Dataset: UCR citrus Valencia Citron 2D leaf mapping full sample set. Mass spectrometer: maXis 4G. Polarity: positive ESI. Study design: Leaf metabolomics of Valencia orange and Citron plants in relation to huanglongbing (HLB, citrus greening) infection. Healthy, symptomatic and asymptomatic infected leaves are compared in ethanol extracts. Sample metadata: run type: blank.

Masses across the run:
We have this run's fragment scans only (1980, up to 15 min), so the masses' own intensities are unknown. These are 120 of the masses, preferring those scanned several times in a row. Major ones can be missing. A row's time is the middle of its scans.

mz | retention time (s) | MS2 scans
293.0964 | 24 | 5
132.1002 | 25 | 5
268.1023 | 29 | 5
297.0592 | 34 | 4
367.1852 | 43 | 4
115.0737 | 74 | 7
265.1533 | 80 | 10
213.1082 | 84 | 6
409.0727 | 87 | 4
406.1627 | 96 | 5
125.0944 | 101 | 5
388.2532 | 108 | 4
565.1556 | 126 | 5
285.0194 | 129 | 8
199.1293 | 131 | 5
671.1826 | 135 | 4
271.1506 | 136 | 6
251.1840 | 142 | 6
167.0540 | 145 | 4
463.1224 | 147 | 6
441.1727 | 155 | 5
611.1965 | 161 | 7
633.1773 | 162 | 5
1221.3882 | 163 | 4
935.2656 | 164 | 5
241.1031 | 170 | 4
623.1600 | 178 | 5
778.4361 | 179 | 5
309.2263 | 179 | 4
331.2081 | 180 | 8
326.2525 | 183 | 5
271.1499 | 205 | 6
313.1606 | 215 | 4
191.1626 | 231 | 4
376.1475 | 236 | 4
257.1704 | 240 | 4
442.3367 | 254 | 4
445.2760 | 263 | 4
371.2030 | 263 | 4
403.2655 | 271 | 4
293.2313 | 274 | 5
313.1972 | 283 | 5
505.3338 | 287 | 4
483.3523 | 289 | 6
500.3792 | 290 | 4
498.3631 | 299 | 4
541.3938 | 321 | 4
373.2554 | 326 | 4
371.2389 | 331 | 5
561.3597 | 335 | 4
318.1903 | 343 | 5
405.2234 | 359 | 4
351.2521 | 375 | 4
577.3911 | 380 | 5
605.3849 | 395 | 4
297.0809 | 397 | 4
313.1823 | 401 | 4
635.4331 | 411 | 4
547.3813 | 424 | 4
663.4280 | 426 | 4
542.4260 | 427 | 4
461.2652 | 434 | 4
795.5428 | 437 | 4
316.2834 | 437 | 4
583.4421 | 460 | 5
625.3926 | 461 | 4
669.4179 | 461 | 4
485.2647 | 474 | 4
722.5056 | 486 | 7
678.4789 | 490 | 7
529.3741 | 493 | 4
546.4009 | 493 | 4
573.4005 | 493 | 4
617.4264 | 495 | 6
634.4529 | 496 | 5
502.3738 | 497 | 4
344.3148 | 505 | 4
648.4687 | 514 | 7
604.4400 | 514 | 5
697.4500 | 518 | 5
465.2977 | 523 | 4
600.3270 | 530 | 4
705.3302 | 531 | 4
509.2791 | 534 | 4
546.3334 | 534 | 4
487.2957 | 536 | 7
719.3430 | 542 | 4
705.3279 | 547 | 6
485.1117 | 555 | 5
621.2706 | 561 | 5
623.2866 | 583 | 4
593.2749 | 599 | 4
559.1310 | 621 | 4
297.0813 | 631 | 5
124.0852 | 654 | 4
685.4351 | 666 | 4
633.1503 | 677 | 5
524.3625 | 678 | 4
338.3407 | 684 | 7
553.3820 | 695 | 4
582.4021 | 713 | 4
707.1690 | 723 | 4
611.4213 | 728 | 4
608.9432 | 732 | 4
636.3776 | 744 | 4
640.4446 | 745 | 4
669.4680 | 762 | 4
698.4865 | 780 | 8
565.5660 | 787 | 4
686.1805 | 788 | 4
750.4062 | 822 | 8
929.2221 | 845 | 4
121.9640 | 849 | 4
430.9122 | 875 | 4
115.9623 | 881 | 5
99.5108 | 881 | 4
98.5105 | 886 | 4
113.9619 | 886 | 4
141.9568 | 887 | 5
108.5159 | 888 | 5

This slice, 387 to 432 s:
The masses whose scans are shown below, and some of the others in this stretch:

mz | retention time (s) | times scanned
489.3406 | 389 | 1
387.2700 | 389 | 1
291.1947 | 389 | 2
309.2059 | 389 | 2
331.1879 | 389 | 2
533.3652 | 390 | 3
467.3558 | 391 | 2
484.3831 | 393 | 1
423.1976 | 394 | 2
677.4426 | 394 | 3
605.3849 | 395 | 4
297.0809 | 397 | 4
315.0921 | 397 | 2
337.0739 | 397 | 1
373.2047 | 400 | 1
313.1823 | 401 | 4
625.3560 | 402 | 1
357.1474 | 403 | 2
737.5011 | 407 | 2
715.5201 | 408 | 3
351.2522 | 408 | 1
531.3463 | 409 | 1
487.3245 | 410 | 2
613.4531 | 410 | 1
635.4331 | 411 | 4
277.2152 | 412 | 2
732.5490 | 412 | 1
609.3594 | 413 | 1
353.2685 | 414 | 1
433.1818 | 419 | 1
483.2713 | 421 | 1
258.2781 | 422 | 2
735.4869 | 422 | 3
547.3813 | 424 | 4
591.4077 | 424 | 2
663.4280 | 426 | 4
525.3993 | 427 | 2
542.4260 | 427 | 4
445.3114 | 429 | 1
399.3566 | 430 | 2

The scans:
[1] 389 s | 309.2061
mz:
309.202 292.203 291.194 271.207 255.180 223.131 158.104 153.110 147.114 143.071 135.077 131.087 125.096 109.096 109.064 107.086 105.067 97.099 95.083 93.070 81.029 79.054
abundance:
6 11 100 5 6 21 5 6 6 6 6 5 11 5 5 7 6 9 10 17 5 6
Precursor loses H2O to 291.194. Best ion formula, uncertain: C18H29O4+. (p = 0.87)

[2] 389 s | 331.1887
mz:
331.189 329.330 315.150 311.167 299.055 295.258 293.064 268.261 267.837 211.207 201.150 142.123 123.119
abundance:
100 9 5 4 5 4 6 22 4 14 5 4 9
Best ion formula, uncertain: C18H28NaO4+. Another ion of the same compound would help confirm this.

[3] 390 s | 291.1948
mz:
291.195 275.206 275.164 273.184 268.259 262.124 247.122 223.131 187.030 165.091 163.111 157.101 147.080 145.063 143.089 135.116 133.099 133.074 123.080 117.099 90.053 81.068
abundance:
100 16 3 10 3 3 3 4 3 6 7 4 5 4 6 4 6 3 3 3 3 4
Precursor loses H2O to 273.184, C5H8 to 223.131. Best ion formula, uncertain: C18H27O3+.

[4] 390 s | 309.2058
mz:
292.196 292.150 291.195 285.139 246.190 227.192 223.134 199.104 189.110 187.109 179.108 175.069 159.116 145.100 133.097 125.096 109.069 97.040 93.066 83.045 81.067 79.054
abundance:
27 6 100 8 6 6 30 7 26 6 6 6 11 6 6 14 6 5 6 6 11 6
The ion is C18H29O4+. (p = 0.91).
Candidates for C18H28O4 [M+H]+, with the chance of each: C=CCC1OC2OC3(C)CCC4C(C)CCC(C1C)C24OO3 14%; something else 86%

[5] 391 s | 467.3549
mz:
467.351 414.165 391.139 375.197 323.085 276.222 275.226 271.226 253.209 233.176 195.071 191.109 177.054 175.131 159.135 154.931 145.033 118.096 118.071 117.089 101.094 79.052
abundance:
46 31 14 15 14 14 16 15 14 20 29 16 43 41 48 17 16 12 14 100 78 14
Best ion formula, uncertain: C24H51O8+. This scan alone may not settle the call. Much of the strong signal is not assigned to this ion.

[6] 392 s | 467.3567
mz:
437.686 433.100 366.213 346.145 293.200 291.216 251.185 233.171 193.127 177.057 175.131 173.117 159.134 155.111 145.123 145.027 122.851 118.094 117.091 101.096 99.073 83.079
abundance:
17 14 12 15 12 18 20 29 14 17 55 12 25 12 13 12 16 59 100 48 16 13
Best ion formula, uncertain: C24H51O8+. Much of the strong signal is not assigned to this ion.

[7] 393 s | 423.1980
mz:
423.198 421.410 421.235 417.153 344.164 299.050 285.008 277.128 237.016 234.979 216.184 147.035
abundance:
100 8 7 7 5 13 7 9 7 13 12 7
Best ion formula, uncertain: C22H31O8+. Possibly formed in the source.

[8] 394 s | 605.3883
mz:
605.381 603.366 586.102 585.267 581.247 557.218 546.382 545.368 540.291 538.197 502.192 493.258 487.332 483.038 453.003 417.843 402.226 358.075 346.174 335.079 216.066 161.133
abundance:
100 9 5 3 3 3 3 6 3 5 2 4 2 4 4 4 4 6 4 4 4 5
Precursor loses C2H4O2 to 545.368. Fragments with one fitting formula: 161.133 C12H17+.

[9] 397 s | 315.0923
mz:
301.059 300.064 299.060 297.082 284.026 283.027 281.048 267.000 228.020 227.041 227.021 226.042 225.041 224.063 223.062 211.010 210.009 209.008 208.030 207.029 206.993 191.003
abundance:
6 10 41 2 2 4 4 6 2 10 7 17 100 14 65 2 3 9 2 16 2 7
Likely siloxane background ion. (p = 0.95)

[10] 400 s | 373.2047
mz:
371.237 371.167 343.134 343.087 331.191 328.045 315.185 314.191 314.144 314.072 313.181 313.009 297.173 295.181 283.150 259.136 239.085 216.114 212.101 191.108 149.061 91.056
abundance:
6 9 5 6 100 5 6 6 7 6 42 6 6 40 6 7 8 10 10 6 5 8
Precursor loses C2H2O to 331.191, C2H4O2 to 313.181.

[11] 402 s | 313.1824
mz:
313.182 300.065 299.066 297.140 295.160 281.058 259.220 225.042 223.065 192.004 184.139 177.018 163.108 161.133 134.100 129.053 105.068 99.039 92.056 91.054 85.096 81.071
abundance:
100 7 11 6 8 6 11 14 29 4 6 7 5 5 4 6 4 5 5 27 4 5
Precursor loses C5H7NO3 to 184.139. Fragments with one fitting formula: 91.054 C7H7+, 81.071 C6H9+. Possible markers: 91.054 (benzyl or tropylium).

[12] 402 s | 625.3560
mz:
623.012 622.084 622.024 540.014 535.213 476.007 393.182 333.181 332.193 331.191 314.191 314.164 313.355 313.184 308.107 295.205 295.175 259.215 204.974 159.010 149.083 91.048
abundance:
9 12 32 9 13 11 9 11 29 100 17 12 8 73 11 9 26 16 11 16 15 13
Best ion formula, uncertain: C33H53O11+. (p = 0.61)

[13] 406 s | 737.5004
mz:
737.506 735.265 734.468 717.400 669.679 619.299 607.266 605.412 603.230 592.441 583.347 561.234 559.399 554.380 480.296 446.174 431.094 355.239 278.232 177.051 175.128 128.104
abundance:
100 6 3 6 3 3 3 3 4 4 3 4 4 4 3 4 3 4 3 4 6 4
The ion is C36H74NaO13+. Another ion of the same compound would help confirm this.

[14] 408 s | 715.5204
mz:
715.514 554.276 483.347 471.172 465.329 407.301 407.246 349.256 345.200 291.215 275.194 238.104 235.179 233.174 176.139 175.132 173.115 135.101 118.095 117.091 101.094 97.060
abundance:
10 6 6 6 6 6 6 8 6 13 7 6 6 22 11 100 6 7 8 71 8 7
[M+H]+ of C36H74O13; best candidate, uncertain: PPG (12), CC(O)COC(C)COC(C)COC(C)COC(C)COC(C)COC(C)COC(C)COC(C)COC(C)COC(C)COC(C)CO. (p = 0.69).
Candidates for C36H74O13 [M+H]+, with the chance of each: PPG (12), CC(O)COC(C)COC(C)COC(C)COC(C)COC(C)COC(C)COC(C)COC(C)COC(C)COC(C)COC(C)CO 69%; something else 31%

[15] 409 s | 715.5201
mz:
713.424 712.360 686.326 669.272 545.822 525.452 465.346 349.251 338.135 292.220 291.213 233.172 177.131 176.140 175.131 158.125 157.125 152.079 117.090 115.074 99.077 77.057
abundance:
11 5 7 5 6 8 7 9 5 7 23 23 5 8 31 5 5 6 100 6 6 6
[M+H]+ of C36H74O13; best candidate, uncertain: PPG (12), CC(O)COC(C)COC(C)COC(C)COC(C)COC(C)COC(C)COC(C)COC(C)COC(C)COC(C)COC(C)CO. This scan alone may not settle the call. (p = 0.58).
Candidates for C36H74O13 [M+H]+, with the chance of each: PPG (12), CC(O)COC(C)COC(C)COC(C)COC(C)COC(C)COC(C)COC(C)COC(C)COC(C)COC(C)COC(C)CO 58%; something else 42%

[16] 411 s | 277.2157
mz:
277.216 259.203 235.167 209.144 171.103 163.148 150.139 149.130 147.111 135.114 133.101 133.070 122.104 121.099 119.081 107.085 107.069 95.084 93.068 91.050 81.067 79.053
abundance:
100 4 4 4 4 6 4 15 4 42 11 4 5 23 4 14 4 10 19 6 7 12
The ion is C18H29O2+. This scan alone may not settle the call.

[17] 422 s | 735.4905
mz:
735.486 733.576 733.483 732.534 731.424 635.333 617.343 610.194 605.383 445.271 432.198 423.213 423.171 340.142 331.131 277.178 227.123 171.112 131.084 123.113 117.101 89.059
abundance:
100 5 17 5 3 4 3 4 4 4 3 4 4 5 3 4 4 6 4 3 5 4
Fragments with one fitting formula: 117.101 C5H13N2O+, 89.059 C4H9O2+. Possible markers: 89.059 (polyethylene glycol unit).

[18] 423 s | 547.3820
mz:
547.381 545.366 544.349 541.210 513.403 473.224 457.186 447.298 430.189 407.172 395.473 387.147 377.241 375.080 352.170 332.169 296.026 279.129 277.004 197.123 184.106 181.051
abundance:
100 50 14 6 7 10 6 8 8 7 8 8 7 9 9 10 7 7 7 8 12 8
Best ion formula, uncertain: C27H56NaO9+. Another ion of the same compound would help confirm this.

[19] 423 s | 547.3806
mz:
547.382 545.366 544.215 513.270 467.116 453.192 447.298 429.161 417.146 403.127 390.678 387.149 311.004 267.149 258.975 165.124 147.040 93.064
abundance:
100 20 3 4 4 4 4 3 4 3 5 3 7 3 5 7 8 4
Best ion formula, uncertain: C27H56NaO9+. Another ion of the same compound would help confirm this.

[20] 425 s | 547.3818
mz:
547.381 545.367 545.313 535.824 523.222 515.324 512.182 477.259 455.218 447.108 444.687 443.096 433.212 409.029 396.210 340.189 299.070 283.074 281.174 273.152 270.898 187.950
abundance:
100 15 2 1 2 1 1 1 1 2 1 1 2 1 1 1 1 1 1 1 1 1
Best ion formula, uncertain: C27H56NaO9+. Another ion of the same compound would help confirm this.

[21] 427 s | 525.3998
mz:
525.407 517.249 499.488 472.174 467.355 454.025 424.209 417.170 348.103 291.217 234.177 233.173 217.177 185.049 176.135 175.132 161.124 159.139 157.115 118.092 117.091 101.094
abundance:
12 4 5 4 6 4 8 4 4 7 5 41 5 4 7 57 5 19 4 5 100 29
Best ion formula, uncertain: C27H57O9+. (p = 0.58).
Candidates for C27H56O9 [M+H]+, with the chance of each: CCCOC(C)COC(C)COC(C)COC(C)COC(C)COC(C)COC(C)COC(C)CO 31%; something else 69%

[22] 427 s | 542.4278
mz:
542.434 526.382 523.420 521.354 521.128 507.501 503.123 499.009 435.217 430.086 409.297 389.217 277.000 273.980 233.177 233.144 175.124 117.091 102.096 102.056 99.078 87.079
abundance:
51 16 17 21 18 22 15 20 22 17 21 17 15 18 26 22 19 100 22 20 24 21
Fragments with one fitting formula: 102.056 C4H8NO2+.

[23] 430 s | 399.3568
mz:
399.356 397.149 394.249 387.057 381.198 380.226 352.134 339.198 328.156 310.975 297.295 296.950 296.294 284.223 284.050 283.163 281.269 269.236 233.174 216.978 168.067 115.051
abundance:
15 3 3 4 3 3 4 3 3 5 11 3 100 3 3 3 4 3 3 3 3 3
Likely pendecamaine, CCCCCCCCCCCCCCCC(=O)NCCC[N+](C)(C)CC(=O)[O-] or a close isomer (C23H46N2O3, [M+H]+). (p = 0.76) Class: Carboxylic acids and derivatives.

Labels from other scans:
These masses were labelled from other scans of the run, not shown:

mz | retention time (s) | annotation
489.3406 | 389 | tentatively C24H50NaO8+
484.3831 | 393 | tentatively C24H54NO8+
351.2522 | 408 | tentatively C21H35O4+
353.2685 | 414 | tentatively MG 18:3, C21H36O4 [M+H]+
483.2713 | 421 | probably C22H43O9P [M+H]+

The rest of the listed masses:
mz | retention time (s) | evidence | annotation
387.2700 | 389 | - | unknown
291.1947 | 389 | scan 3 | tentatively C18H27O3+
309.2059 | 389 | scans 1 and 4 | tentatively C18H29O4+
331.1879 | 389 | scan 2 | tentatively C18H28NaO4+
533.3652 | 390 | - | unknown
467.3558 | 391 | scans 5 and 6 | tentatively C24H51O8+ (the spectrum may be mixed)
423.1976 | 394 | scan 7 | tentatively C22H31O8+
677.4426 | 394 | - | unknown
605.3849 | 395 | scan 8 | unknown
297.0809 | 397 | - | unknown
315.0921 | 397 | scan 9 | probably a siloxane background ion
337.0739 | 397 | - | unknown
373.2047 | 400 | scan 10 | unknown
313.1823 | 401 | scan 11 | unknown
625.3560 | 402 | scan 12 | tentatively C33H53O11+
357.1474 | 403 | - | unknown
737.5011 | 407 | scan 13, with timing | probably [M+Na]+ of the molecule that gives 715.5201 (tentatively PPG (12)), usually a lab contaminant
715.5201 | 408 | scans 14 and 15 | tentatively PPG (12), C36H74O13 [M+H]+, usually a lab contaminant
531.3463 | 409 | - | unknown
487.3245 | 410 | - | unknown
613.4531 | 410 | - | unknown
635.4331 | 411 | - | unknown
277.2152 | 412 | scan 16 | probably C18H29O2+
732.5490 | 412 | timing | probably [M+NH4]+ of the molecule that gives 715.5201 (tentatively PPG (12)), usually a lab contaminant
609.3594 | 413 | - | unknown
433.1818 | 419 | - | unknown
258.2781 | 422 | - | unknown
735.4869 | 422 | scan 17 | unknown
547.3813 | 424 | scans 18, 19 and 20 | tentatively C27H56NaO9+
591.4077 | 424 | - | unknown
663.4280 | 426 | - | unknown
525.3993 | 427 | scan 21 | tentatively C27H57O9+
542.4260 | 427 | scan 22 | unknown
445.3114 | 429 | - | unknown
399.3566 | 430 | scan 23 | likely pendecamaine or an isomer, C23H46N2O3 [M+H]+, usually a lab contaminant

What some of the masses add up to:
- At 408 s, 3 masses probably come from one molecule, tentatively PPG (12) (C36H74O13), usually a lab contaminant: 715.5201 [M+H]+, 737.5011 [M+Na]+ and 732.5490 [M+NH4]+.